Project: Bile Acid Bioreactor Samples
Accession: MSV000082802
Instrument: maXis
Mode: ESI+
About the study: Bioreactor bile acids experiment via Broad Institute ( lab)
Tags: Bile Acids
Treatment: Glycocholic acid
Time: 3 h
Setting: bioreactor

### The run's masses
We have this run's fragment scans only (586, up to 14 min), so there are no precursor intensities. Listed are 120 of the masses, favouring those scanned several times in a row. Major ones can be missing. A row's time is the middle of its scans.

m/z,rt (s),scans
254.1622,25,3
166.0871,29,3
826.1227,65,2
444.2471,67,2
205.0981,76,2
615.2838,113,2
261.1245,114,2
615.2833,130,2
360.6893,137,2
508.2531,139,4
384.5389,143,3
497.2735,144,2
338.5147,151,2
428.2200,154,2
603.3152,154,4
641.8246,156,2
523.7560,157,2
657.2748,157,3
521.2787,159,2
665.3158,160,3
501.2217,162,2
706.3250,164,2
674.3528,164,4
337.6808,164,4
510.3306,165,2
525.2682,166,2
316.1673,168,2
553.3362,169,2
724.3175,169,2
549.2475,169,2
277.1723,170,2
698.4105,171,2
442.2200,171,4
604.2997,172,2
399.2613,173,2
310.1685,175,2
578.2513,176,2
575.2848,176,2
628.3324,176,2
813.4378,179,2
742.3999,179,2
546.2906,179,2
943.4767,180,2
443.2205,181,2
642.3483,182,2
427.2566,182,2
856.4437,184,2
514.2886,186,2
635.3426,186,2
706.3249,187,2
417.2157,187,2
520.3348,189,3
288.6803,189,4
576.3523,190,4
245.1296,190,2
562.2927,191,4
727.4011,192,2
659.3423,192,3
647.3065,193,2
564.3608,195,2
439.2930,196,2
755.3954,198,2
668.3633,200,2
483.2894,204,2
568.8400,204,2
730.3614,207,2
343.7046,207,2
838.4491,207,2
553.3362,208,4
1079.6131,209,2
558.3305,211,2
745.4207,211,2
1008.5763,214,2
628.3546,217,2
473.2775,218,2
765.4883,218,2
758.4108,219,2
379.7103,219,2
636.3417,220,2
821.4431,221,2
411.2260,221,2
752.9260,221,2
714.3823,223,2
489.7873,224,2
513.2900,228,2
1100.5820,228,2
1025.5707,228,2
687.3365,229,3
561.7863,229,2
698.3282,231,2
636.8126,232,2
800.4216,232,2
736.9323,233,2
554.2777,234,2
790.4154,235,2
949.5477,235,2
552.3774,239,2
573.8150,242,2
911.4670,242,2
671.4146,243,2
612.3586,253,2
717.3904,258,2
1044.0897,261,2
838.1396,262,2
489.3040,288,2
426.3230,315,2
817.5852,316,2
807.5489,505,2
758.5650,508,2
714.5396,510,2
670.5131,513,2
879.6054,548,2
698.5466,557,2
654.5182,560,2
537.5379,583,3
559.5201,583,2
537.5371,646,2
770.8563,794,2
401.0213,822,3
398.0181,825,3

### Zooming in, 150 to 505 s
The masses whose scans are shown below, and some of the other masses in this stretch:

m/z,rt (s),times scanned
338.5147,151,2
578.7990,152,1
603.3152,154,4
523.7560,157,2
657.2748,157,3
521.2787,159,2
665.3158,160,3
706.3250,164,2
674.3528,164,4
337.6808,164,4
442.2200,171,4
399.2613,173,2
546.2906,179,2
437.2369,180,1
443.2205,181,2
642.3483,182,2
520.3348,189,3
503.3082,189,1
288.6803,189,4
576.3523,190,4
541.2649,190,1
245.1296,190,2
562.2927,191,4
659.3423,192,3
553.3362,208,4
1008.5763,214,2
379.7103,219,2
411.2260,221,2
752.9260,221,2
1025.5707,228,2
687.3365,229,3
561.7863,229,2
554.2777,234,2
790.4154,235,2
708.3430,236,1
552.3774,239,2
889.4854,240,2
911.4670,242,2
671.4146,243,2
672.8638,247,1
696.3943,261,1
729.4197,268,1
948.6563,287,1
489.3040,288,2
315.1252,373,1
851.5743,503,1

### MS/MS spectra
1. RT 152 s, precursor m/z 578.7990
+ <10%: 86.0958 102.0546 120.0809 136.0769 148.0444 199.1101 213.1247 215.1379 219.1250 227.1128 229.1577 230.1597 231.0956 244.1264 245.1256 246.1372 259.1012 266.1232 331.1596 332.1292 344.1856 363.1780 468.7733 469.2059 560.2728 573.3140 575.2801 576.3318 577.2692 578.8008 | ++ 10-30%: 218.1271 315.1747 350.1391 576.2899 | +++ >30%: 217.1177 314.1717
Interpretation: Low-mass fragments fit 102.0546 C4H8NO2+, 86.0958 C5H12N+. No formula scored well. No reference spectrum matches.

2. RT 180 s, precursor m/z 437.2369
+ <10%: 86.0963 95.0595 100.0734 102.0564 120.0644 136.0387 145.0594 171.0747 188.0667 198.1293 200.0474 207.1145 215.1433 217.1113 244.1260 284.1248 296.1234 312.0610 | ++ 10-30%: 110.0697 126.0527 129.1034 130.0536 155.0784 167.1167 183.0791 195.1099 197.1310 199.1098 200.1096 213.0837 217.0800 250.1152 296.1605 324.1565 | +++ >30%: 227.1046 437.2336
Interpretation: Low-mass fragments fit 145.0594 C5H9N2O3+, 120.0644 C4H10NO3+, 102.0564 C4H8NO2+, 86.0963 C5H12N+. Possible markers: 86.0963 (leucine or isoleucine immonium). No formula scored well. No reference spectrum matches.

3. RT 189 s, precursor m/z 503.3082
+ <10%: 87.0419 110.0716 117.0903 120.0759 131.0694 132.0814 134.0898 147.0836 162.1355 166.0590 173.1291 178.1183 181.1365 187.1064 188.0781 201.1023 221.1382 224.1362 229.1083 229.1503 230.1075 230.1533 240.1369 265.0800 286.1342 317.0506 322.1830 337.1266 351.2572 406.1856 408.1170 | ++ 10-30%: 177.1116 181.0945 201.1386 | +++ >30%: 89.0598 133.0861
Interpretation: Peaks explained: 133.0861 C6H13O3+, 89.0598 C4H9O2+. [M+H]+ of C22H46O12. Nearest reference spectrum undecaethylene glycol, OCCOCCOCCOCCOCCOCCOCCOCCOCCOCCOCCO; the fit is partial, so an isomer is as likely. Compound class: Organic oxygen compounds / Organooxygen compounds.

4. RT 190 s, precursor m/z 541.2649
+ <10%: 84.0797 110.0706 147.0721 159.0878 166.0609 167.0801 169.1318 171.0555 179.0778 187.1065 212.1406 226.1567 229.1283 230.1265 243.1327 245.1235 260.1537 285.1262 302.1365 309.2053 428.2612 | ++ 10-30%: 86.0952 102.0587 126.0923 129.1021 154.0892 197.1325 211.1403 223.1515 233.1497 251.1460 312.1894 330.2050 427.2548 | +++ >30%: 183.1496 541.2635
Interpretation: Elutes with scan 3, and the two masses fit one molecule, C22H46O12, as [M+H]+ there and [M+K]+ here. Going by this scan only: Low-mass fragments fit 86.0952 C5H12N+, 84.0797 C5H10N+. Possible markers: 86.0952 (leucine or isoleucine immonium), 84.0797 (lysine or pipecolate immonium). No formula scored well. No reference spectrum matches.

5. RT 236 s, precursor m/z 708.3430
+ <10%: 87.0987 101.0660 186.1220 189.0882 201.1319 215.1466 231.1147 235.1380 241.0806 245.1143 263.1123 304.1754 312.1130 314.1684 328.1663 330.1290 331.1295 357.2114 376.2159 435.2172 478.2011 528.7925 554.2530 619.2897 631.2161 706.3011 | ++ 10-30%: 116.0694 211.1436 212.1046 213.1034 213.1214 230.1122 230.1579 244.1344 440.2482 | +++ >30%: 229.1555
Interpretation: Low-mass fragments fit 116.0694 C5H10NO2+. No formula scored well. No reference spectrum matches.

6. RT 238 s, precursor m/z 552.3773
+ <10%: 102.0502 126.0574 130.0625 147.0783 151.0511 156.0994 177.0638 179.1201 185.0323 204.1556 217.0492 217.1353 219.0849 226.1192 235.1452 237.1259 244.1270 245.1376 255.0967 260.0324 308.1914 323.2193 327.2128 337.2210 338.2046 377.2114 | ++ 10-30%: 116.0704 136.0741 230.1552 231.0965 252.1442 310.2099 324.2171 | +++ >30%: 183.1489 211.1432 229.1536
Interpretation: Assigned product ions: 324.2171 C18H30NO4+, 231.0965 C9H15N2O5+, 229.1536 C11H21N2O3+, 211.1432 C11H19N2O2+, 183.1489 C10H19N2O+, 116.0704 C5H10NO2+. Tentative composition C28H50N5O6+. Confidence 0.58.
Candidates for C28H49N5O6 [M+H]+, with the chance of each:
- CCC(C)C(N)C(=O)N1CCCC1C(=O)NC(C(=O)N1CCCC1C(=O)NC(C(=O)O)C(C)CC)C(C)CC (in silico): 0.13
- none of these: 0.87

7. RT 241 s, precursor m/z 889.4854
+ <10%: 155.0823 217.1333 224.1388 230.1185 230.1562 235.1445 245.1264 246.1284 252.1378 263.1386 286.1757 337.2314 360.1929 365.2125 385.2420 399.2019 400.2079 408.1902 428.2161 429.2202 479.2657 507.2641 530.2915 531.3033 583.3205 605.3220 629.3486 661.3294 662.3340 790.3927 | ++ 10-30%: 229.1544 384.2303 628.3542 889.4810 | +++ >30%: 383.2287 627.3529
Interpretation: Tentatively CCC(C)C(NC(=O)C1CCCN1C(=O)CNC(=O)C1CCCN1C(=O)C(Cc1ccccc1)NC(=O)C1CCCN1C(=O)C(Cc1ccc(O)cc1)NC(=O)C(N)C(C)C)C(=O)O or a related isomer (C46H64N8O10, [M+H]+). Confidence 0.51. Likely class: Carboxylic acids and derivatives.
Candidates for C46H64N8O10 [M+H]+, with the chance of each:
- CCC(C)C(NC(=O)C1CCCN1C(=O)CNC(=O)C1CCCN1C(=O)C(Cc1ccccc1)NC(=O)C1CCCN1C(=O)C(Cc1ccc(O)cc1)NC(=O)C(N)C(C)C)C(=O)O: 0.38
- none of these: 0.62

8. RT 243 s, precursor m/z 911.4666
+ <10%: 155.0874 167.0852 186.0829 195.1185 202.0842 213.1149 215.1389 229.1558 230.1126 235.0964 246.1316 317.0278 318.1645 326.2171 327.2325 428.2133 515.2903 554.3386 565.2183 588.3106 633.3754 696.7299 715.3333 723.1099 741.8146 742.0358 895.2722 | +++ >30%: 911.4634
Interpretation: Comes out with scan 7, and together they fit one molecule, C46H64N8O10, as [M+H]+ there and [M+Na]+ here. Tentatively CCC(C)C(NC(=O)C1CCCN1C(=O)CNC(=O)C1CCCN1C(=O)C(Cc1ccccc1)NC(=O)C1CCCN1C(=O)C(Cc1ccc(O)cc1)NC(=O)C(N)C(C)C)C(=O)O or a related isomer (C46H64N8O10, [M+Na]+). Confidence 0.50. Likely class: Carboxylic acids and derivatives. Another ion of the same compound would help confirm this.

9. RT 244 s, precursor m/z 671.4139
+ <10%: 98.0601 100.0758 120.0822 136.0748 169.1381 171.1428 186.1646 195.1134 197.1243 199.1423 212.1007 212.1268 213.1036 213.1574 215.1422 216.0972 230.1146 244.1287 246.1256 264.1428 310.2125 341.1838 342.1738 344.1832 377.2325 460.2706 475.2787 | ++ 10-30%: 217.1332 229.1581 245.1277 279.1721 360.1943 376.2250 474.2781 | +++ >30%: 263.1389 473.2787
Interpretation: Tentatively CC(C)CC(NC(=O)C(Cc1ccccc1)NC(=O)C1CCCN1C(=O)C1CCCN1C(=O)C(NC(=O)C(N)C(C)C)C(C)C)C(=O)O or a related isomer (C35H54N6O7, [M+H]+). Confidence 0.53. Likely class: Polypeptides.

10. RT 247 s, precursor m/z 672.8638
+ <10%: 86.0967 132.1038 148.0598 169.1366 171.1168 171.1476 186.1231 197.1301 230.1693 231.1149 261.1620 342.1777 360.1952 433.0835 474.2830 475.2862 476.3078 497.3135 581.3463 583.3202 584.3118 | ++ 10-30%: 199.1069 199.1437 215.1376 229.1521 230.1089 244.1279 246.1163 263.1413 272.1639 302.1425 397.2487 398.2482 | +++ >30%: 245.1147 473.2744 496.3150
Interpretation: Low-mass fragments fit 132.1038 C6H14NO2+, 86.0967 C5H12N+. No formula scored well. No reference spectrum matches.

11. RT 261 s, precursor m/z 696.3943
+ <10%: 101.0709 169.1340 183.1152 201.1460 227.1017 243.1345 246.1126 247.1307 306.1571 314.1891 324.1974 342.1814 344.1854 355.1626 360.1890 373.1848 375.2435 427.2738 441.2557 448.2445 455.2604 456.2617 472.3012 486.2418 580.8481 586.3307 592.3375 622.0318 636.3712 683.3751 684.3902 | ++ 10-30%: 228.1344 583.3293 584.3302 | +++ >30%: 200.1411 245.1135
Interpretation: No formula scored well. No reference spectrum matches.

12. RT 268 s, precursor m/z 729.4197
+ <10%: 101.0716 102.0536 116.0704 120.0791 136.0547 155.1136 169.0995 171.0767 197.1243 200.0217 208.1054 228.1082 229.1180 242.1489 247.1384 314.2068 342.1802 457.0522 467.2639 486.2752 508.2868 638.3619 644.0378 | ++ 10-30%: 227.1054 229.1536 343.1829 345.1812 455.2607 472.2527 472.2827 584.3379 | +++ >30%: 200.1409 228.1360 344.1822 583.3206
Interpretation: Low-mass fragments fit 116.0704 C5H10NO2+, 102.0536 C4H8NO2+, 101.0716 C4H9N2O+. No formula scored well. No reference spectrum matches.

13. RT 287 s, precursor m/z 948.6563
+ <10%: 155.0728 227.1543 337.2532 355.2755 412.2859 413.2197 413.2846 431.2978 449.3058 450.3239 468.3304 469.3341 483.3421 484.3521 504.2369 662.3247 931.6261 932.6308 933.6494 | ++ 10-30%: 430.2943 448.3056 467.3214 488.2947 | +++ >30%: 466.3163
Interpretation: [2M+NH4]+ of C26H43NO6; best candidate, uncertain: glycocholic acid, CC(CCC(=O)NCC(=O)O)C1CCC2C3C(O)CC4CC(O)CCC4(C)C3CC(O)C12C. Another ion of the same compound would help confirm this. Confidence 0.50.

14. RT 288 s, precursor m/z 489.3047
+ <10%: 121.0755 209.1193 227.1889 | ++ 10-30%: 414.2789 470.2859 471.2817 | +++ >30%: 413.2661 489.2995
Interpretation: Tentative composition C26H43NNaO6+. What was isolated is the M+1 isotope of that ion. Confidence 0.64.

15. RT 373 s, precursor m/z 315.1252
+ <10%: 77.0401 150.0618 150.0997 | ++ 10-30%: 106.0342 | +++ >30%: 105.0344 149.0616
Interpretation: Peaks explained: 149.0616 C9H9O2+, 105.0344 C7H5O+, 77.0401 C6H5+. Likely Diethylene glycol dibenzoate, O=C(OCCOCCOC(=O)c1ccccc1)c1ccccc1 (C18H18O5, [M+H]+). Confidence 0.81.
Candidates for C18H18O5 [M+H]+, with the chance of each:
- Diethylene glycol dibenzoate, O=C(OCCOCCOC(=O)c1ccccc1)c1ccccc1: 0.81
- none of these: 0.19

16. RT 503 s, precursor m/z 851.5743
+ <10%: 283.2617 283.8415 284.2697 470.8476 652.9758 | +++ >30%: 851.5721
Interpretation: Tentatively CCCCCCCCCCCCCCCC(=O)OCCOCCOCCOCCOCCOCCOCCOCCOCCOCCOCCOCCOCCO or a related isomer (C42H84O15, [M+Na]+). Another ion of the same compound would help confirm this. Confidence 0.69.

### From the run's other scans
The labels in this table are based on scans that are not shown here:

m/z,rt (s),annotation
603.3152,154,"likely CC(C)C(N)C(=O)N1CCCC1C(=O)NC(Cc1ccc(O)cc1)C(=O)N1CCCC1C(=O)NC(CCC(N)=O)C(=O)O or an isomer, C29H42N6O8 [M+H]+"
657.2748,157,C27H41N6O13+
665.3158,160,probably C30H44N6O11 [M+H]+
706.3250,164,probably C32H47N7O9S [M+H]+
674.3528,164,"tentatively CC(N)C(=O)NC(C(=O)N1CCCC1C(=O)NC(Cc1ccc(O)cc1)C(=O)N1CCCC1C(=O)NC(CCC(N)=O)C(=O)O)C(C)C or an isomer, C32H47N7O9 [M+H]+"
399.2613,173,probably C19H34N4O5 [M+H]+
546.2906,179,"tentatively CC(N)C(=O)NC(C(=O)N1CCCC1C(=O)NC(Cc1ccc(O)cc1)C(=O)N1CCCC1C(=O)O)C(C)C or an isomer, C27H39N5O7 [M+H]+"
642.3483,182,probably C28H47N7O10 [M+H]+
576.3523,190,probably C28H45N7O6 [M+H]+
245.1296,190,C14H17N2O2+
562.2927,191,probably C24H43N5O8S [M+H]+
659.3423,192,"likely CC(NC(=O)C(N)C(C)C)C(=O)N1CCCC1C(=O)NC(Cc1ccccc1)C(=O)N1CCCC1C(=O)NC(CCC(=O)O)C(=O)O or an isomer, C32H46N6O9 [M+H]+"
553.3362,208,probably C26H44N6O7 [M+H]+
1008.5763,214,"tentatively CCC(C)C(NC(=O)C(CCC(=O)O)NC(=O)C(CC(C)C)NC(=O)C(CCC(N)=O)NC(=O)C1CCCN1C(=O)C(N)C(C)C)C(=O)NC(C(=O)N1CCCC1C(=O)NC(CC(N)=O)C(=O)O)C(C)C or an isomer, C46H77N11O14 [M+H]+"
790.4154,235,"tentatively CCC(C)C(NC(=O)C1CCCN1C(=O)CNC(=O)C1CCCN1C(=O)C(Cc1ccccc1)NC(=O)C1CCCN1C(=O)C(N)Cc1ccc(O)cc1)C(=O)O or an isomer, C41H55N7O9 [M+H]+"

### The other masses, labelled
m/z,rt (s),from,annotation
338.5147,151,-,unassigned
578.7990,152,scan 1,unassigned
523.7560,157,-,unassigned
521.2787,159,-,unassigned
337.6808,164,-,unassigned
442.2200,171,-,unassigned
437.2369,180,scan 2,unassigned
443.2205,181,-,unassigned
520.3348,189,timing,"probably [M+NH4]+ of the molecule that gives 503.3082 (tentatively undecaethylene glycol or an isomer), usually a lab contaminant"
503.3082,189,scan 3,"tentatively undecaethylene glycol or an isomer, C22H46O12 [M+H]+, usually a lab contaminant"
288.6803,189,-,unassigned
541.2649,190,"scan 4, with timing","probably [M+K]+ of the molecule that gives 503.3082 (tentatively undecaethylene glycol or an isomer), usually a lab contaminant"
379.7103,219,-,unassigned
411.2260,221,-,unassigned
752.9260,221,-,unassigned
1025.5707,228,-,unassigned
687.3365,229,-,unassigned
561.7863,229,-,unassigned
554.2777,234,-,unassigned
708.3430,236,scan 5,unassigned
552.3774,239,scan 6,tentatively C28H50N5O6+
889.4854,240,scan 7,"tentatively CCC(C)C(NC(=O)C1CCCN1C(=O)CNC(=O)C1CCCN1C(=O)C(Cc1ccccc1)NC(=O)C1CCCN1C(=O)C(Cc1ccc(O)cc1)NC(=O)C(N)C(C)C)C(=O)O or an isomer, C46H64N8O10 [M+H]+"
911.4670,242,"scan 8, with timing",probably [M+Na]+ of the molecule that gives 889.4854 (C46H64N8O10)
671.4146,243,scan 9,"tentatively CC(C)CC(NC(=O)C(Cc1ccccc1)NC(=O)C1CCCN1C(=O)C1CCCN1C(=O)C(NC(=O)C(N)C(C)C)C(C)C)C(=O)O or an isomer, C35H54N6O7 [M+H]+"
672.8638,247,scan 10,unassigned
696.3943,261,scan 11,unassigned
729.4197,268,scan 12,unassigned
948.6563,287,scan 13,"tentatively glycocholic acid, C26H43NO6 [2M+NH4]+"
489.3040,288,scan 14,perhaps an isotope peak of C26H43NNaO6+
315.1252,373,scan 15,"likely Diethylene glycol dibenzoate, C18H18O5 [M+H]+, usually a lab contaminant"
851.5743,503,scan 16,"tentatively CCCCCCCCCCCCCCCC(=O)OCCOCCOCCOCCOCCOCCOCCOCCOCCOCCOCCOCCOCCO or an isomer, C42H84O15 [M+Na]+, usually a lab contaminant"

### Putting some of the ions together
- At 189 s, 3 masses probably come from one molecule, tentatively undecaethylene glycol or an isomer (C22H46O12), usually a lab contaminant: 503.3082 [M+H]+, 520.3348 [M+NH4]+ and 541.2649 [M+K]+.
- At 240 s, 2 masses probably come from one molecule, tentatively CCC(C)C(NC(=O)C1CCCN1C(=O)CNC(=O)C1CCCN1C(=O)C(Cc1ccccc1)NC(=O)C1CCCN1C(=O)C(Cc1ccc(O)cc1)NC(=O)C(N)C(C)C)C(=O)O or an isomer (C46H64N8O10): 889.4854 [M+H]+ and 911.4670 [M+Na]+.